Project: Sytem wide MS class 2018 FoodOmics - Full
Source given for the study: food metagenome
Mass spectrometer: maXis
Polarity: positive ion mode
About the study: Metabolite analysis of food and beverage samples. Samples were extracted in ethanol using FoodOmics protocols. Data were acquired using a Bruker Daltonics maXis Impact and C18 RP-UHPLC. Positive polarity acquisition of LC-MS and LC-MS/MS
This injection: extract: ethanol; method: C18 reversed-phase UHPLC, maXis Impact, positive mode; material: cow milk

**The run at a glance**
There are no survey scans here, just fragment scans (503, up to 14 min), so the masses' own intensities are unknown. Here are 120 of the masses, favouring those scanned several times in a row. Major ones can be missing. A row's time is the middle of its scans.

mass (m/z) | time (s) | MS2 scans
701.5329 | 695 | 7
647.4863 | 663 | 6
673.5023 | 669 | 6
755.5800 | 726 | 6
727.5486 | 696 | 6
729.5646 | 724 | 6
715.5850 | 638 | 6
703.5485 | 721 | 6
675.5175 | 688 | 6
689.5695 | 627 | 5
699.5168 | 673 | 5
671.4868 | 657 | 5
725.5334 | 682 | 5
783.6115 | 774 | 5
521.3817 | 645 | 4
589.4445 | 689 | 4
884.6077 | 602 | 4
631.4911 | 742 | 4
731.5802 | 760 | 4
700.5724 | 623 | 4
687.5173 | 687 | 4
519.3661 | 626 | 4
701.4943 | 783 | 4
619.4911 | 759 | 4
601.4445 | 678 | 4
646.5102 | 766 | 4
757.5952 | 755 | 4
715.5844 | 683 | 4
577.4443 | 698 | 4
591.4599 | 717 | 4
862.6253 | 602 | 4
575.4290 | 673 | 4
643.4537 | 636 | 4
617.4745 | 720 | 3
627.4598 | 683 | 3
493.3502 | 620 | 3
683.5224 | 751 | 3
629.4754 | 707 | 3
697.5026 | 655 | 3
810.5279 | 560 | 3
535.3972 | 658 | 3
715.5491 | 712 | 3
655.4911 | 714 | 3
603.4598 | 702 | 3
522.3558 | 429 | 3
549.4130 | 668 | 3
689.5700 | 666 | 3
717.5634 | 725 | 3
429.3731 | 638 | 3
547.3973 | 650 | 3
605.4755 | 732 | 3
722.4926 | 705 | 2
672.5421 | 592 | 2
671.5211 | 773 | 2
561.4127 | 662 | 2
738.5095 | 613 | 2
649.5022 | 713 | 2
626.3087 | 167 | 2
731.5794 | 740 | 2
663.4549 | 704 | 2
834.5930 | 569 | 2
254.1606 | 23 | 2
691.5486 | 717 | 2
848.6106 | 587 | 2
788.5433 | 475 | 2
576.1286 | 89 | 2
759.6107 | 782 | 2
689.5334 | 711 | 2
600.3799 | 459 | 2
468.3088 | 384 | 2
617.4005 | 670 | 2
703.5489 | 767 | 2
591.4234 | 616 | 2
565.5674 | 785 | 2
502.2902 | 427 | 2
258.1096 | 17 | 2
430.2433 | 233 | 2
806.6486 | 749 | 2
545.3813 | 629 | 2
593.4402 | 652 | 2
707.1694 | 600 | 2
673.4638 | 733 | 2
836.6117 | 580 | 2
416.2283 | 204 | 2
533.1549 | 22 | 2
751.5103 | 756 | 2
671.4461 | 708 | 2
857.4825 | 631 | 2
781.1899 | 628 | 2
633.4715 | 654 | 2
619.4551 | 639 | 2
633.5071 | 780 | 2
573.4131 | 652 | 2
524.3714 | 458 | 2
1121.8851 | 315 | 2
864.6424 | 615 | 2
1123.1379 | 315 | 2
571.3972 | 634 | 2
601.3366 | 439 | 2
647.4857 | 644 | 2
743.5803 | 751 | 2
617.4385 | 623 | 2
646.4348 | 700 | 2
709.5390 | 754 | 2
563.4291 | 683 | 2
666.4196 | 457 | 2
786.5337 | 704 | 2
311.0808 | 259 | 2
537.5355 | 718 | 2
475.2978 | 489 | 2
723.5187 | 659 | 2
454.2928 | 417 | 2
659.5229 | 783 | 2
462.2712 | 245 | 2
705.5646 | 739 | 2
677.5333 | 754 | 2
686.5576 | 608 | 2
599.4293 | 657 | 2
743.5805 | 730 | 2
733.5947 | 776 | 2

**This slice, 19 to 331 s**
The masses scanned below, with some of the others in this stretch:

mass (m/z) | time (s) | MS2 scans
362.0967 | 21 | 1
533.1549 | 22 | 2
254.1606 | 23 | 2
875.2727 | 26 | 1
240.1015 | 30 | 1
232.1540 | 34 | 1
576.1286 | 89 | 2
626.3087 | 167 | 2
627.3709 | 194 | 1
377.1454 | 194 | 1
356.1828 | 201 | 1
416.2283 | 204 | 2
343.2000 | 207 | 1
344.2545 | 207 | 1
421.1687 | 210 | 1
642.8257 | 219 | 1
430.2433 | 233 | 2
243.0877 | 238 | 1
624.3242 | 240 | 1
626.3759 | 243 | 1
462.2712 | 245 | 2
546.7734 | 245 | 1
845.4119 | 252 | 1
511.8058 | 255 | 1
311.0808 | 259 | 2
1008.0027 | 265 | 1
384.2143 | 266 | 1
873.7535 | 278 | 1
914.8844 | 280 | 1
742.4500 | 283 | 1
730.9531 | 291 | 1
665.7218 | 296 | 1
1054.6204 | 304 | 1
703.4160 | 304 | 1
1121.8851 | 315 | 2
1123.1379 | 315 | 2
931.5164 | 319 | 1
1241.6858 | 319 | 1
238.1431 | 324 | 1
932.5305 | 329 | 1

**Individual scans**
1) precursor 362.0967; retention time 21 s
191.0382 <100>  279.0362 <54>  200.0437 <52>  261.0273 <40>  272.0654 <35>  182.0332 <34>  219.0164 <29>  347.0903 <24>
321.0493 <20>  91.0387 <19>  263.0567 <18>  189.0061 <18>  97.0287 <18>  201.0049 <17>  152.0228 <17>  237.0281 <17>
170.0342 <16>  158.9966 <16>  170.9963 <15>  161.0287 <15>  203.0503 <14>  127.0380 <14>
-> Losses from the precursor: C6H10O5 to 200.0437, C6H12O6 to 182.0332. By mass alone: 97.0287 C5H5O2+, 91.0387 C3H7O3+. No confident formula. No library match.

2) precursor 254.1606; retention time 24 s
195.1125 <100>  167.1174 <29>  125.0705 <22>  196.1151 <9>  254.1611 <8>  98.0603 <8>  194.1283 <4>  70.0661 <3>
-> [M+H]+ of C11H19N5O2; a weak lead is Verpacamide A, NC(N)=NCCCC1NC(=O)C2CCCN2C1=O or something close to it. Class: Carboxylic acids and derivatives.
Peaks: m/z 254.1611 C11H20N5O2+ (precursor); m/z 195.1125 C10H15N2O2+ (CH5N3 lost); m/z 167.1174 C9H15N2O+ (C2H5N3O lost); m/z 125.0705 C6H9N2O+; m/z 98.0603 C5H8NO+

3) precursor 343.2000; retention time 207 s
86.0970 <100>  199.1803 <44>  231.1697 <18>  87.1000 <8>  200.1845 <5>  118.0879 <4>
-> By mass alone: 86.0970 C5H12N+. Often a marker: 86.0970 (leucine or isoleucine immonium); isomers are possible. Formula candidates: C20H27N2O3+, score 0.27. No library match.

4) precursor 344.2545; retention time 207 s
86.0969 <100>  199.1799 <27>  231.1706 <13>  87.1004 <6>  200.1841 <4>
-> Ion C17H34N3O4+, likely [M+H]+ of C17H33N3O4; structure open.
Peaks: m/z 231.1706 C11H23N2O3+; m/z 199.1799 C11H23N2O+; m/z 86.0969 C5H12N+
Chance of each structure for C17H33N3O4 [M+H]+: 0.18 Ile-Ile-Val, CCC(C)C(N)C(=O)NC(C(=O)NC(C(=O)O)C(C)C)C(C)CC; 0.07 Leu-Ile-Val, CCC(C)C(NC(=O)C(N)CC(C)C)C(=O)NC(C(=O)O)C(C)C; 0.07 Ile-Leu-Val, CCC(C)C(N)C(=O)NC(CC(C)C)C(=O)NC(C(=O)O)C(C)C; 0.05 Leu-Leu-Val, CC(C)CC(N)C(=O)NC(CC(C)C)C(=O)NC(C(=O)O)C(C)C; 0.63 something else

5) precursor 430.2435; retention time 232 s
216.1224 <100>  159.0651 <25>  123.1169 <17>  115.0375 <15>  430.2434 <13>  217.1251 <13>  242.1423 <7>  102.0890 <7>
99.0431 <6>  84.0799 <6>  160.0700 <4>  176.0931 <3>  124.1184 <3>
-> [M+H]+ of C21H35NO8, probably COC(=O)CCC(=O)OCCN1C(C)(C)CC(OC(=O)CCC(=O)OC)CC1(C)C. Class: Carboxylic acids and derivatives.
Peaks: m/z 430.2434 C21H36NO8+ (precursor); m/z 216.1224 C10H18NO4+; m/z 159.0651 C7H11O4+; m/z 123.1169 C9H15+; m/z 99.0431 C5H7O2+; m/z 84.0799 C5H10N+ tetrahydropyridinium (piperidine type)
Chance of each structure for C21H35NO8 [M+H]+: 0.78 COC(=O)CCC(=O)OCCN1C(C)(C)CC(OC(=O)CCC(=O)OC)CC1(C)C; 0.22 something else

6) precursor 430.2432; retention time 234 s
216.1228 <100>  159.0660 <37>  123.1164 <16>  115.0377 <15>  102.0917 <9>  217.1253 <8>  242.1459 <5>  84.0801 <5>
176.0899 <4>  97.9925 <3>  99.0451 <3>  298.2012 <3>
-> [M+H]+ of C21H35NO8, probably COC(=O)CCC(=O)OCCN1C(C)(C)CC(OC(=O)CCC(=O)OC)CC1(C)C. Class: Carboxylic acids and derivatives.
Peaks: m/z 216.1228 C10H18NO4+; m/z 123.1164 C9H15+; m/z 102.0917 C5H12NO+; m/z 84.0801 C5H10N+ tetrahydropyridinium (piperidine type)
Chance of each structure for C21H35NO8 [M+H]+: 0.78 COC(=O)CCC(=O)OCCN1C(C)(C)CC(OC(=O)CCC(=O)OC)CC1(C)C; 0.22 something else

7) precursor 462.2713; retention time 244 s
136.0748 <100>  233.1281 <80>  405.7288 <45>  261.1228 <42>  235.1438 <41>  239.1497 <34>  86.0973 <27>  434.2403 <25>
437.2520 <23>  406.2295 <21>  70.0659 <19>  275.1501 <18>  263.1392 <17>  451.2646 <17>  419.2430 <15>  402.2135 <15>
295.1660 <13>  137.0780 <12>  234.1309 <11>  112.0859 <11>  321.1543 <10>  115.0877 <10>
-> Losses from the precursor: C2H4 to 434.2403. By mass alone: 112.0859 C5H10N3+. No confident formula. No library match.

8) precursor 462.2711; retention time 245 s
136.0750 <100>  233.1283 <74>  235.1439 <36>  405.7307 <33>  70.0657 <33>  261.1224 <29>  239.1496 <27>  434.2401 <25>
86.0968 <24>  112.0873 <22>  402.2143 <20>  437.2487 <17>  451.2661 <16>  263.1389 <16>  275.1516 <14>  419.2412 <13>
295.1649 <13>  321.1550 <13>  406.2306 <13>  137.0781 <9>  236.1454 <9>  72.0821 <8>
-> Losses from the precursor: C2H4 to 434.2401. By mass alone: 86.0968 C5H12N+, 70.0657 C4H8N+. Often a marker: 86.0968 (leucine or isoleucine immonium), 70.0657 (proline immonium); isomers are possible. No confident formula. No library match.

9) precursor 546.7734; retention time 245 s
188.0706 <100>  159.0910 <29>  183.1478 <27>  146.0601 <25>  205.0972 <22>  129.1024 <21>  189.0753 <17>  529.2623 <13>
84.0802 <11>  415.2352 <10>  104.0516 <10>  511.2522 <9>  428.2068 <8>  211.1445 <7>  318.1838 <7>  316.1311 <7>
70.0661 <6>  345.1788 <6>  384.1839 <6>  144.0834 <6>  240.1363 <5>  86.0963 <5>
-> By mass alone: 159.0910 C10H11N2+, 129.1024 C6H13N2O+, 84.0802 C5H10N+. Often a marker: 159.0910 (tryptophan immonium); isomers are possible. No confident formula. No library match.

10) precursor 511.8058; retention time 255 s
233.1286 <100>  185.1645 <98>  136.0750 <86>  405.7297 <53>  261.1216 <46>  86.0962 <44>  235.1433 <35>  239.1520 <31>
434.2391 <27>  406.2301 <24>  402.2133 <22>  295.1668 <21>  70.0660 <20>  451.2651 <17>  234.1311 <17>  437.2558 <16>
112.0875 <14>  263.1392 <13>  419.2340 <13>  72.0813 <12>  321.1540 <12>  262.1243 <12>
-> By mass alone: 86.0962 C5H12N+, 72.0813 C4H10N+. Often a marker: 86.0962 (leucine or isoleucine immonium); isomers are possible. No confident formula. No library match.

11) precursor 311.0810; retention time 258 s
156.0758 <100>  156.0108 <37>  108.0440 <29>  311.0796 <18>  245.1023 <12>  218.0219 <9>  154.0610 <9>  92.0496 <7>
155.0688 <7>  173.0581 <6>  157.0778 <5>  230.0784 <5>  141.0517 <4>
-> [M+H]+ of C12H14N4O4S, probably Sulfadimethoxine, COc1cc(NS(=O)(=O)c2ccc(N)cc2)nc(OC)n1. Class: Benzene and substituted derivatives.
Peaks: m/z 311.0796 C12H15N4O4S+ (precursor); m/z 245.1023 C12H13N4O2+ (H2O2S lost); m/z 218.0219 C6H8N3O4S+ (C6H7N lost); m/z 156.0758 C6H10N3O2+; m/z 156.0108 C6H6NO2S+; m/z 154.0610 C6H8N3O2+; m/z 108.0440 C6H6NO+; m/z 92.0496 C6H6N+
Chance of each structure for C12H14N4O4S [M+H]+: 0.79 Sulfadimethoxine, COc1cc(NS(=O)(=O)c2ccc(N)cc2)nc(OC)n1; 0.09 sulphamoprine, COc1cc(OC)nc(NS(=O)(=O)c2ccc(N)cc2)n1; 0.05 Sulfadoxine, COc1ncnc(NS(=O)(=O)c2ccc(N)cc2)c1OC; 0.07 something else

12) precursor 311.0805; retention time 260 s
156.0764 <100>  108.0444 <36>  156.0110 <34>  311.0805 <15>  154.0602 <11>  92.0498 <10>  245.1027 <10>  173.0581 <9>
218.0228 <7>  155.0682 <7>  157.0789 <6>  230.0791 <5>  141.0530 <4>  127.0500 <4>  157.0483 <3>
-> [M+H]+ of C12H14N4O4S, probably Sulfadimethoxine, COc1cc(NS(=O)(=O)c2ccc(N)cc2)nc(OC)n1. Class: Benzene and substituted derivatives.
Peaks: m/z 311.0805 C12H15N4O4S+ (precursor); m/z 245.1027 C12H13N4O2+ (H2O2S lost); m/z 218.0228 C6H8N3O4S+ (C6H7N lost); m/z 156.0764 C6H10N3O2+; m/z 156.0110 C6H6NO2S+; m/z 154.0602 C6H8N3O2+; m/z 108.0444 C6H6NO+; m/z 92.0498 C6H6N+
Chance of each structure for C12H14N4O4S [M+H]+: 0.79 Sulfadimethoxine, COc1cc(NS(=O)(=O)c2ccc(N)cc2)nc(OC)n1; 0.09 sulphamoprine, COc1cc(OC)nc(NS(=O)(=O)c2ccc(N)cc2)n1; 0.05 Sulfadoxine, COc1ncnc(NS(=O)(=O)c2ccc(N)cc2)c1OC; 0.07 something else

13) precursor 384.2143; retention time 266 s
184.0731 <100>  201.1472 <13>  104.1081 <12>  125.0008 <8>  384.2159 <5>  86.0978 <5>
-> A weak lead: LPC 8:0, C16H34NO7P, [M+H]+.
Peaks: m/z 384.2159 C16H35NO7P+ (precursor); m/z 201.1472 C11H21O3+; m/z 184.0731 C5H15NO4P+

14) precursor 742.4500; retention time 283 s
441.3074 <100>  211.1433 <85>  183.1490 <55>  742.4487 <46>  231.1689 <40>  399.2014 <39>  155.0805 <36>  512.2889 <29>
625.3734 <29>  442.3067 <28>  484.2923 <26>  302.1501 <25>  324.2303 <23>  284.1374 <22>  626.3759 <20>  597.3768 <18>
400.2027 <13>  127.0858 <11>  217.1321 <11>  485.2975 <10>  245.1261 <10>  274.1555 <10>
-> [M+H]+ of C38H59N7O8; a weak lead is CCC(C)C(NC(=O)C(NC(=O)C1CCCN1C(=O)C(Cc1ccccc1)NC(=O)C1CCCN1C(=O)CN)C(C)CC)C(=O)NC(C(=O)O)C(C)C or something close to it. Class: Polypeptides.
Peaks: m/z 742.4487 C38H60N7O8+ (precursor); m/z 626.3759 C35H52N3O7+; m/z 512.2889 C29H40N2O6+•; m/z 442.3067 C26H40N3O3+; m/z 441.3074 C22H41N4O5+; m/z 302.1501 C16H20N3O3+; m/z 274.1555 C15H20N3O2+; m/z 211.1433 C11H19N2O2+; m/z 183.1490 C10H19N2O+; m/z 155.0805 C7H11N2O2+; m/z 127.0858 C6H11N2O+
Chance of each structure for C38H59N7O8 [M+H]+: 0.42 CCC(C)C(NC(=O)C(NC(=O)C1CCCN1C(=O)C(Cc1ccccc1)NC(=O)C1CCCN1C(=O)CN)C(C)CC)C(=O)NC(C(=O)O)C(C)C; 0.12 CCC(C)C(NC(=O)C1CCCN1C(=O)C(Cc1ccccc1)NC(=O)C1CCCN1C(=O)CN)C(=O)NC(CC(C)C)C(=O)NC(C(=O)O)C(C)C; 0.46 something else

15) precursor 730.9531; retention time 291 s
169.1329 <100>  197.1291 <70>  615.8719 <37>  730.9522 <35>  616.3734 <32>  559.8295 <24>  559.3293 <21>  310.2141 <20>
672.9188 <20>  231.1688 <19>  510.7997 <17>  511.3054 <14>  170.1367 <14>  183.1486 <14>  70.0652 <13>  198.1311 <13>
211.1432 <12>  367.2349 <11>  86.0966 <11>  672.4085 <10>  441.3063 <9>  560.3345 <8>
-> By mass alone: 86.0966 C5H12N+, 70.0652 C4H8N+. No confident formula. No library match.

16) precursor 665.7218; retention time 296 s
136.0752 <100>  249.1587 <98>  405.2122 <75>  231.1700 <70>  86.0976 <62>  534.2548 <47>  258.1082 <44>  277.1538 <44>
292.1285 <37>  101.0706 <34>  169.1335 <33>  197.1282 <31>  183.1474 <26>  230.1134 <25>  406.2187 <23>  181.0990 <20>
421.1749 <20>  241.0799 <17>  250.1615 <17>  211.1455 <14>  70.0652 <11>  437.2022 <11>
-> By mass alone: 169.1335 C9H17N2O+, 101.0706 C4H9N2O+, 70.0652 C4H8N+. No confident formula. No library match.

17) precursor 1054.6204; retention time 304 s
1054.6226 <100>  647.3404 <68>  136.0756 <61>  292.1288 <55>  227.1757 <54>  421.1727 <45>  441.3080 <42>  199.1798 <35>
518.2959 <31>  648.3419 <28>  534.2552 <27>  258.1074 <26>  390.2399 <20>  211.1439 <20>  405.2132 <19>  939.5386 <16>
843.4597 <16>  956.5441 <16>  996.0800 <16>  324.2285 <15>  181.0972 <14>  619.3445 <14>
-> By mass alone: 136.0756 C8H10NO+. Often a marker: 136.0756 (tyrosine immonium); isomers are possible. No confident formula. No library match.

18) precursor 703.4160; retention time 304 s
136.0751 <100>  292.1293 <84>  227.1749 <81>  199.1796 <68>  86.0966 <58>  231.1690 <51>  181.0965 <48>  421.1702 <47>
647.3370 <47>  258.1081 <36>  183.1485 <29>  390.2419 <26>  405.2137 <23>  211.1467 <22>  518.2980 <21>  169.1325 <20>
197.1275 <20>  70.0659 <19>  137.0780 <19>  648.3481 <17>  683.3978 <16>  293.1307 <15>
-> By mass alone: 86.0966 C5H12N+. Often a marker: 86.0966 (leucine or isoleucine immonium); isomers are possible. No confident formula. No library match.

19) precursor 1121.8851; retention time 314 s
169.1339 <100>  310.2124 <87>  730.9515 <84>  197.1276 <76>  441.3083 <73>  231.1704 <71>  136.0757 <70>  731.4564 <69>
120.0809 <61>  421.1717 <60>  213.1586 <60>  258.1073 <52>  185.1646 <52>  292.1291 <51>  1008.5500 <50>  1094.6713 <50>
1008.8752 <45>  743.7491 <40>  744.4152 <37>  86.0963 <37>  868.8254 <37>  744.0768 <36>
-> By mass alone: 169.1339 C9H17N2O+, 136.0757 C8H10NO+, 120.0809 C8H10N+, 86.0963 C5H12N+. Often a marker: 136.0757 (tyrosine immonium), 120.0809 (phenylalanine immonium), 86.0963 (leucine or isoleucine immonium); isomers are possible. No confident formula. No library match.

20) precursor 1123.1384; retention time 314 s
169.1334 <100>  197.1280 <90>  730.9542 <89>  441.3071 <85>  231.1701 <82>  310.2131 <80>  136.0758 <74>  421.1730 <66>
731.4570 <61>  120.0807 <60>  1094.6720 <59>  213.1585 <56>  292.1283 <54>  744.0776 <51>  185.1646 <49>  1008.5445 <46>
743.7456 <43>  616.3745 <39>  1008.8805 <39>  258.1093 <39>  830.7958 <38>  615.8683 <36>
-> By mass alone: 169.1334 C9H17N2O+, 136.0758 C8H10NO+, 120.0807 C8H10N+. Often a marker: 136.0758 (tyrosine immonium), 120.0807 (phenylalanine immonium); isomers are possible. No confident formula. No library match.

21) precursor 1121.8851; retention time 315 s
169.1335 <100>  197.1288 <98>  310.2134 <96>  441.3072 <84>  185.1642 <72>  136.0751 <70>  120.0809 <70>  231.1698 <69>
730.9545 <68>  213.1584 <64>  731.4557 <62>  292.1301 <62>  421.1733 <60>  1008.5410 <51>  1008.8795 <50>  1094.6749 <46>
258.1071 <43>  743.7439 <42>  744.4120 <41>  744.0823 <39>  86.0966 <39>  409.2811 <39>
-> By mass alone: 169.1335 C9H17N2O+, 120.0809 C8H10N+, 86.0966 C5H12N+. Often a marker: 120.0809 (phenylalanine immonium), 86.0966 (leucine or isoleucine immonium); isomers are possible. No confident formula. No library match.

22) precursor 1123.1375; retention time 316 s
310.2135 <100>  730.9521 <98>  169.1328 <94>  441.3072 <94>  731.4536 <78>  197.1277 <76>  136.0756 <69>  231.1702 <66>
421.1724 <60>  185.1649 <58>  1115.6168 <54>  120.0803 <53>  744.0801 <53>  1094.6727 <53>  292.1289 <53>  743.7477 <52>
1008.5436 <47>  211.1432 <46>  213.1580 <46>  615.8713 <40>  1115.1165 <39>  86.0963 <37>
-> By mass alone: 136.0756 C8H10NO+, 120.0803 C8H10N+, 86.0963 C5H12N+. Often a marker: 136.0756 (tyrosine immonium), 120.0803 (phenylalanine immonium), 86.0963 (leucine or isoleucine immonium); isomers are possible. No confident formula. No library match.

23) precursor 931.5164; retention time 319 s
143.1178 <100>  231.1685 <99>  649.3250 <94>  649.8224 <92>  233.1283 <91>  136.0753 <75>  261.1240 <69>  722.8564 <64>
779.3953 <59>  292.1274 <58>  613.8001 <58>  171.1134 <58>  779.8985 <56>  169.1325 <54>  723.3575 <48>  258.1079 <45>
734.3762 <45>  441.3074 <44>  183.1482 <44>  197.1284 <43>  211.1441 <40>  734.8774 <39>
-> By mass alone: 143.1178 C7H15N2O+. No confident formula. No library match.

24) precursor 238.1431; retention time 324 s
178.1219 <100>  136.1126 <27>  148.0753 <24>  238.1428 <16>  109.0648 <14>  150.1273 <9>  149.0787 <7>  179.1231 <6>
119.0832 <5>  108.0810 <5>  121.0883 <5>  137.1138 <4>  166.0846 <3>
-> Ion C13H20NO3+, likely [M+H]+ of C13H19NO3; structure open.
Peaks: m/z 238.1428 C13H20NO3+ (precursor); m/z 178.1219 C11H16NO+ (C2H4O2 lost); m/z 150.1273 C10H16N+ (C3H4O3 lost); m/z 148.0753 C9H10NO+ (C4H10O2 lost); m/z 136.1126 C9H14N+; m/z 109.0648 C7H9O+; m/z 108.0810 C7H10N+

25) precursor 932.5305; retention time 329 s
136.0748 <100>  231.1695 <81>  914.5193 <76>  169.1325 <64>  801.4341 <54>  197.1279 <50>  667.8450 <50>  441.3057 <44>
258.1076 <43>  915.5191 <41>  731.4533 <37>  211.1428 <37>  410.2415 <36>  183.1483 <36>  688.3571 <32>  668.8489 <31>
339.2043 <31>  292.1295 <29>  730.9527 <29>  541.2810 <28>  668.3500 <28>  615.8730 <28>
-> Losses from the precursor: H2O to 914.5193. No confident formula. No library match.

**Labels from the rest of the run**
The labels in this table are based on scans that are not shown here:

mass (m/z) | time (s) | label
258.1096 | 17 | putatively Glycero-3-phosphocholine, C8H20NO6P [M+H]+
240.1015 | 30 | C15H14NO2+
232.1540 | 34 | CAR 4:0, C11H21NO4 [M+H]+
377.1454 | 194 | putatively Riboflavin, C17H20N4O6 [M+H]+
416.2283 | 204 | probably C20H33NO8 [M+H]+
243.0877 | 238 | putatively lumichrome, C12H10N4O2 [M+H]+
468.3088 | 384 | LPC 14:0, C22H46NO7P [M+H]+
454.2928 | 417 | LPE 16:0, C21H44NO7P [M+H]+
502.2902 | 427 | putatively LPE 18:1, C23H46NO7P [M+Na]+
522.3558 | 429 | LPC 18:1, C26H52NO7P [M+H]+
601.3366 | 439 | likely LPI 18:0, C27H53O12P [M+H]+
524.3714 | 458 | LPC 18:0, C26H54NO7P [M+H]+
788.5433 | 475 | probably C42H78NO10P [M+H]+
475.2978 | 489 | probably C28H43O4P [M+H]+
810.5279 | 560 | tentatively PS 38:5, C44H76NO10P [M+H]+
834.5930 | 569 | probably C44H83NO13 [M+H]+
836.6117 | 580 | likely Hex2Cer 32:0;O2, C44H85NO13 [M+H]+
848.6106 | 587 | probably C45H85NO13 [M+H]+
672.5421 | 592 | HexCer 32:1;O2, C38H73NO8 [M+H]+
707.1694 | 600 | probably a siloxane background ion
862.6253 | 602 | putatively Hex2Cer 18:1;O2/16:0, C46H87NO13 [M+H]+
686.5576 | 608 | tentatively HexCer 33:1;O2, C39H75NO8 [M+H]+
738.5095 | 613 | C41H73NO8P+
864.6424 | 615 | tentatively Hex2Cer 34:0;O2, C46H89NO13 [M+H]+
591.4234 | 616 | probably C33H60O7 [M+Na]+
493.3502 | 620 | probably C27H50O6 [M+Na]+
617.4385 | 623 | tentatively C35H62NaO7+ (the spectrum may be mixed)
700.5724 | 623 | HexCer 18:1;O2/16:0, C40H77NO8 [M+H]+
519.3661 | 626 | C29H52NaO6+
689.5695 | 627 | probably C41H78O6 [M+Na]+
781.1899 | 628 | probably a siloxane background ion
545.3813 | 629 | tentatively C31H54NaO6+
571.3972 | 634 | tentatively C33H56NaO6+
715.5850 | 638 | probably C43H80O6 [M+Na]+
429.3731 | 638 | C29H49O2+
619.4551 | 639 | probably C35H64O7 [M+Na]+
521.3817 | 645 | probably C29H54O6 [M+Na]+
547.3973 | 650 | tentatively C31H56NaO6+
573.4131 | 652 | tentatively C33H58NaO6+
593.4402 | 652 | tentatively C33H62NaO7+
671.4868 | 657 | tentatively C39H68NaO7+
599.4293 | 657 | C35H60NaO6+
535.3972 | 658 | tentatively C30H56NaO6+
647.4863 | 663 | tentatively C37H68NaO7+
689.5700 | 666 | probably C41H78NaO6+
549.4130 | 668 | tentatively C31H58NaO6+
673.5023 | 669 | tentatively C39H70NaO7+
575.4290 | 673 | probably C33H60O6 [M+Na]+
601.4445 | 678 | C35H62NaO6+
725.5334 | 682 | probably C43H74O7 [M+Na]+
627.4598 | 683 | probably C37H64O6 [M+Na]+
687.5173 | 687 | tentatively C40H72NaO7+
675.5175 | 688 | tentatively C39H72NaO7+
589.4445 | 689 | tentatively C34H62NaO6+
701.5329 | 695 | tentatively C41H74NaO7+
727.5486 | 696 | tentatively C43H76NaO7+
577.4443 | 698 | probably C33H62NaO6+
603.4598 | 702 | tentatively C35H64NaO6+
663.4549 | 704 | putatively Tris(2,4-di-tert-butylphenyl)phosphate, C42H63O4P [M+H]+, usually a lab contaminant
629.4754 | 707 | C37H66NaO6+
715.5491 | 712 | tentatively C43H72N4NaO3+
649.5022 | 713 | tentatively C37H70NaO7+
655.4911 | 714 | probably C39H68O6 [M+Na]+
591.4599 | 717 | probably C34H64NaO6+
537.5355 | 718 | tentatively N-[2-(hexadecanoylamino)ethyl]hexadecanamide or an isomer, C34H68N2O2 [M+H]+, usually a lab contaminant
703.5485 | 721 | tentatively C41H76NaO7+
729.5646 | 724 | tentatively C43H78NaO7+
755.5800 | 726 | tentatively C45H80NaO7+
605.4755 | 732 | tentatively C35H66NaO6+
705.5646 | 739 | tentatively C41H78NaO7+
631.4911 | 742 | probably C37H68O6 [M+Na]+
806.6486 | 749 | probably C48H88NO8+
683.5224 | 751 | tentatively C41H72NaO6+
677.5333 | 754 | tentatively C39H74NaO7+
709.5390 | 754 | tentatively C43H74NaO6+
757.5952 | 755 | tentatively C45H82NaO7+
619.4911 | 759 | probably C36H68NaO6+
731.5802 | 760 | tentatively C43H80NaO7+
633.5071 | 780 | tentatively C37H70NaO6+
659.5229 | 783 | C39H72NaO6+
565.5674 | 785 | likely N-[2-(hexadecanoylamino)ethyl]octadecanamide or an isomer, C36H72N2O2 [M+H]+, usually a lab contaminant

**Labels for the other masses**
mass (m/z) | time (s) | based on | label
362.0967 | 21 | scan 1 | unlabelled
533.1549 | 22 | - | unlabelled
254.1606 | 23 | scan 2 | tentatively Verpacamide A or an isomer, C11H19N5O2 [M+H]+
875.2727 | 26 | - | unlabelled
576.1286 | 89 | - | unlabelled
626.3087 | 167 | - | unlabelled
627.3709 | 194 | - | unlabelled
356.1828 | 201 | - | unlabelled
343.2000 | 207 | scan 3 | unlabelled
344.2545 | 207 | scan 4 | probably C17H33N3O4 [M+H]+
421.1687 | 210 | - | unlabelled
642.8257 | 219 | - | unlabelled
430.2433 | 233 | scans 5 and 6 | likely COC(=O)CCC(=O)OCCN1C(C)(C)CC(OC(=O)CCC(=O)OC)CC1(C)C, C21H35NO8 [M+H]+, usually a lab contaminant
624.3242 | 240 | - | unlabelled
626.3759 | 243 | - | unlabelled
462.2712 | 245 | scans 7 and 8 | unlabelled
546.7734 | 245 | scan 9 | unlabelled
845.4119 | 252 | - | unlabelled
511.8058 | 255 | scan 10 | unlabelled
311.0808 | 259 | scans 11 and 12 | likely Sulfadimethoxine, C12H14N4O4S [M+H]+, often an added standard
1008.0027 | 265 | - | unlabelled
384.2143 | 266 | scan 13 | tentatively LPC 8:0, C16H34NO7P [M+H]+
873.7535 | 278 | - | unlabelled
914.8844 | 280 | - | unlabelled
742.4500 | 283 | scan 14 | tentatively CCC(C)C(NC(=O)C(NC(=O)C1CCCN1C(=O)C(Cc1ccccc1)NC(=O)C1CCCN1C(=O)CN)C(C)CC)C(=O)NC(C(=O)O)C(C)C or an isomer, C38H59N7O8 [M+H]+
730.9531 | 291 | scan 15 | unlabelled
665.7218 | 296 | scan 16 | unlabelled
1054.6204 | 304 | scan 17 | unlabelled
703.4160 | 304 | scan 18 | unlabelled
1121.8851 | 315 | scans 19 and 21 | unlabelled
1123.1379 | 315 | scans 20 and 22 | unlabelled
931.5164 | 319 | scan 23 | unlabelled
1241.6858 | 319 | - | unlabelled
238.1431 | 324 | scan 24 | probably C13H19NO3 [M+H]+
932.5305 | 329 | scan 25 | unlabelled
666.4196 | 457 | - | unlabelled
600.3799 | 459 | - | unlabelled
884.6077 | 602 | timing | probably [M+Na]+ of the molecule that gives 862.6253 (putatively Hex2Cer 18:1;O2/16:0)
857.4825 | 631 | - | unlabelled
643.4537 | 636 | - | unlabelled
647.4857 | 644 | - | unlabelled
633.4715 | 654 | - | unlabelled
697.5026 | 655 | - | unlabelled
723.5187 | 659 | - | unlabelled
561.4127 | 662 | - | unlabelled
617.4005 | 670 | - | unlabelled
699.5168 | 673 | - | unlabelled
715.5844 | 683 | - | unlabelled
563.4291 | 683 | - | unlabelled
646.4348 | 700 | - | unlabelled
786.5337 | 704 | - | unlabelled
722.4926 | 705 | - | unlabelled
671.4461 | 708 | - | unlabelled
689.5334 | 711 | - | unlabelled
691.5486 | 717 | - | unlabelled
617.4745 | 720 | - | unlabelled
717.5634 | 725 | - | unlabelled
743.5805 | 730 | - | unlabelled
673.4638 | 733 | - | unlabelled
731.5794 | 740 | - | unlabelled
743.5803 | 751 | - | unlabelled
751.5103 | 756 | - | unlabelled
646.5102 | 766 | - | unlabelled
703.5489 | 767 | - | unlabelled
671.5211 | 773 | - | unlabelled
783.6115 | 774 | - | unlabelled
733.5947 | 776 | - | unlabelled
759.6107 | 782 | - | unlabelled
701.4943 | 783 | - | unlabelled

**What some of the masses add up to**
- At 602 s, 2 masses probably come from one molecule, putatively Hex2Cer 18:1;O2/16:0 (C46H87NO13): 862.6253 [M+H]+ and 884.6077 [M+Na]+.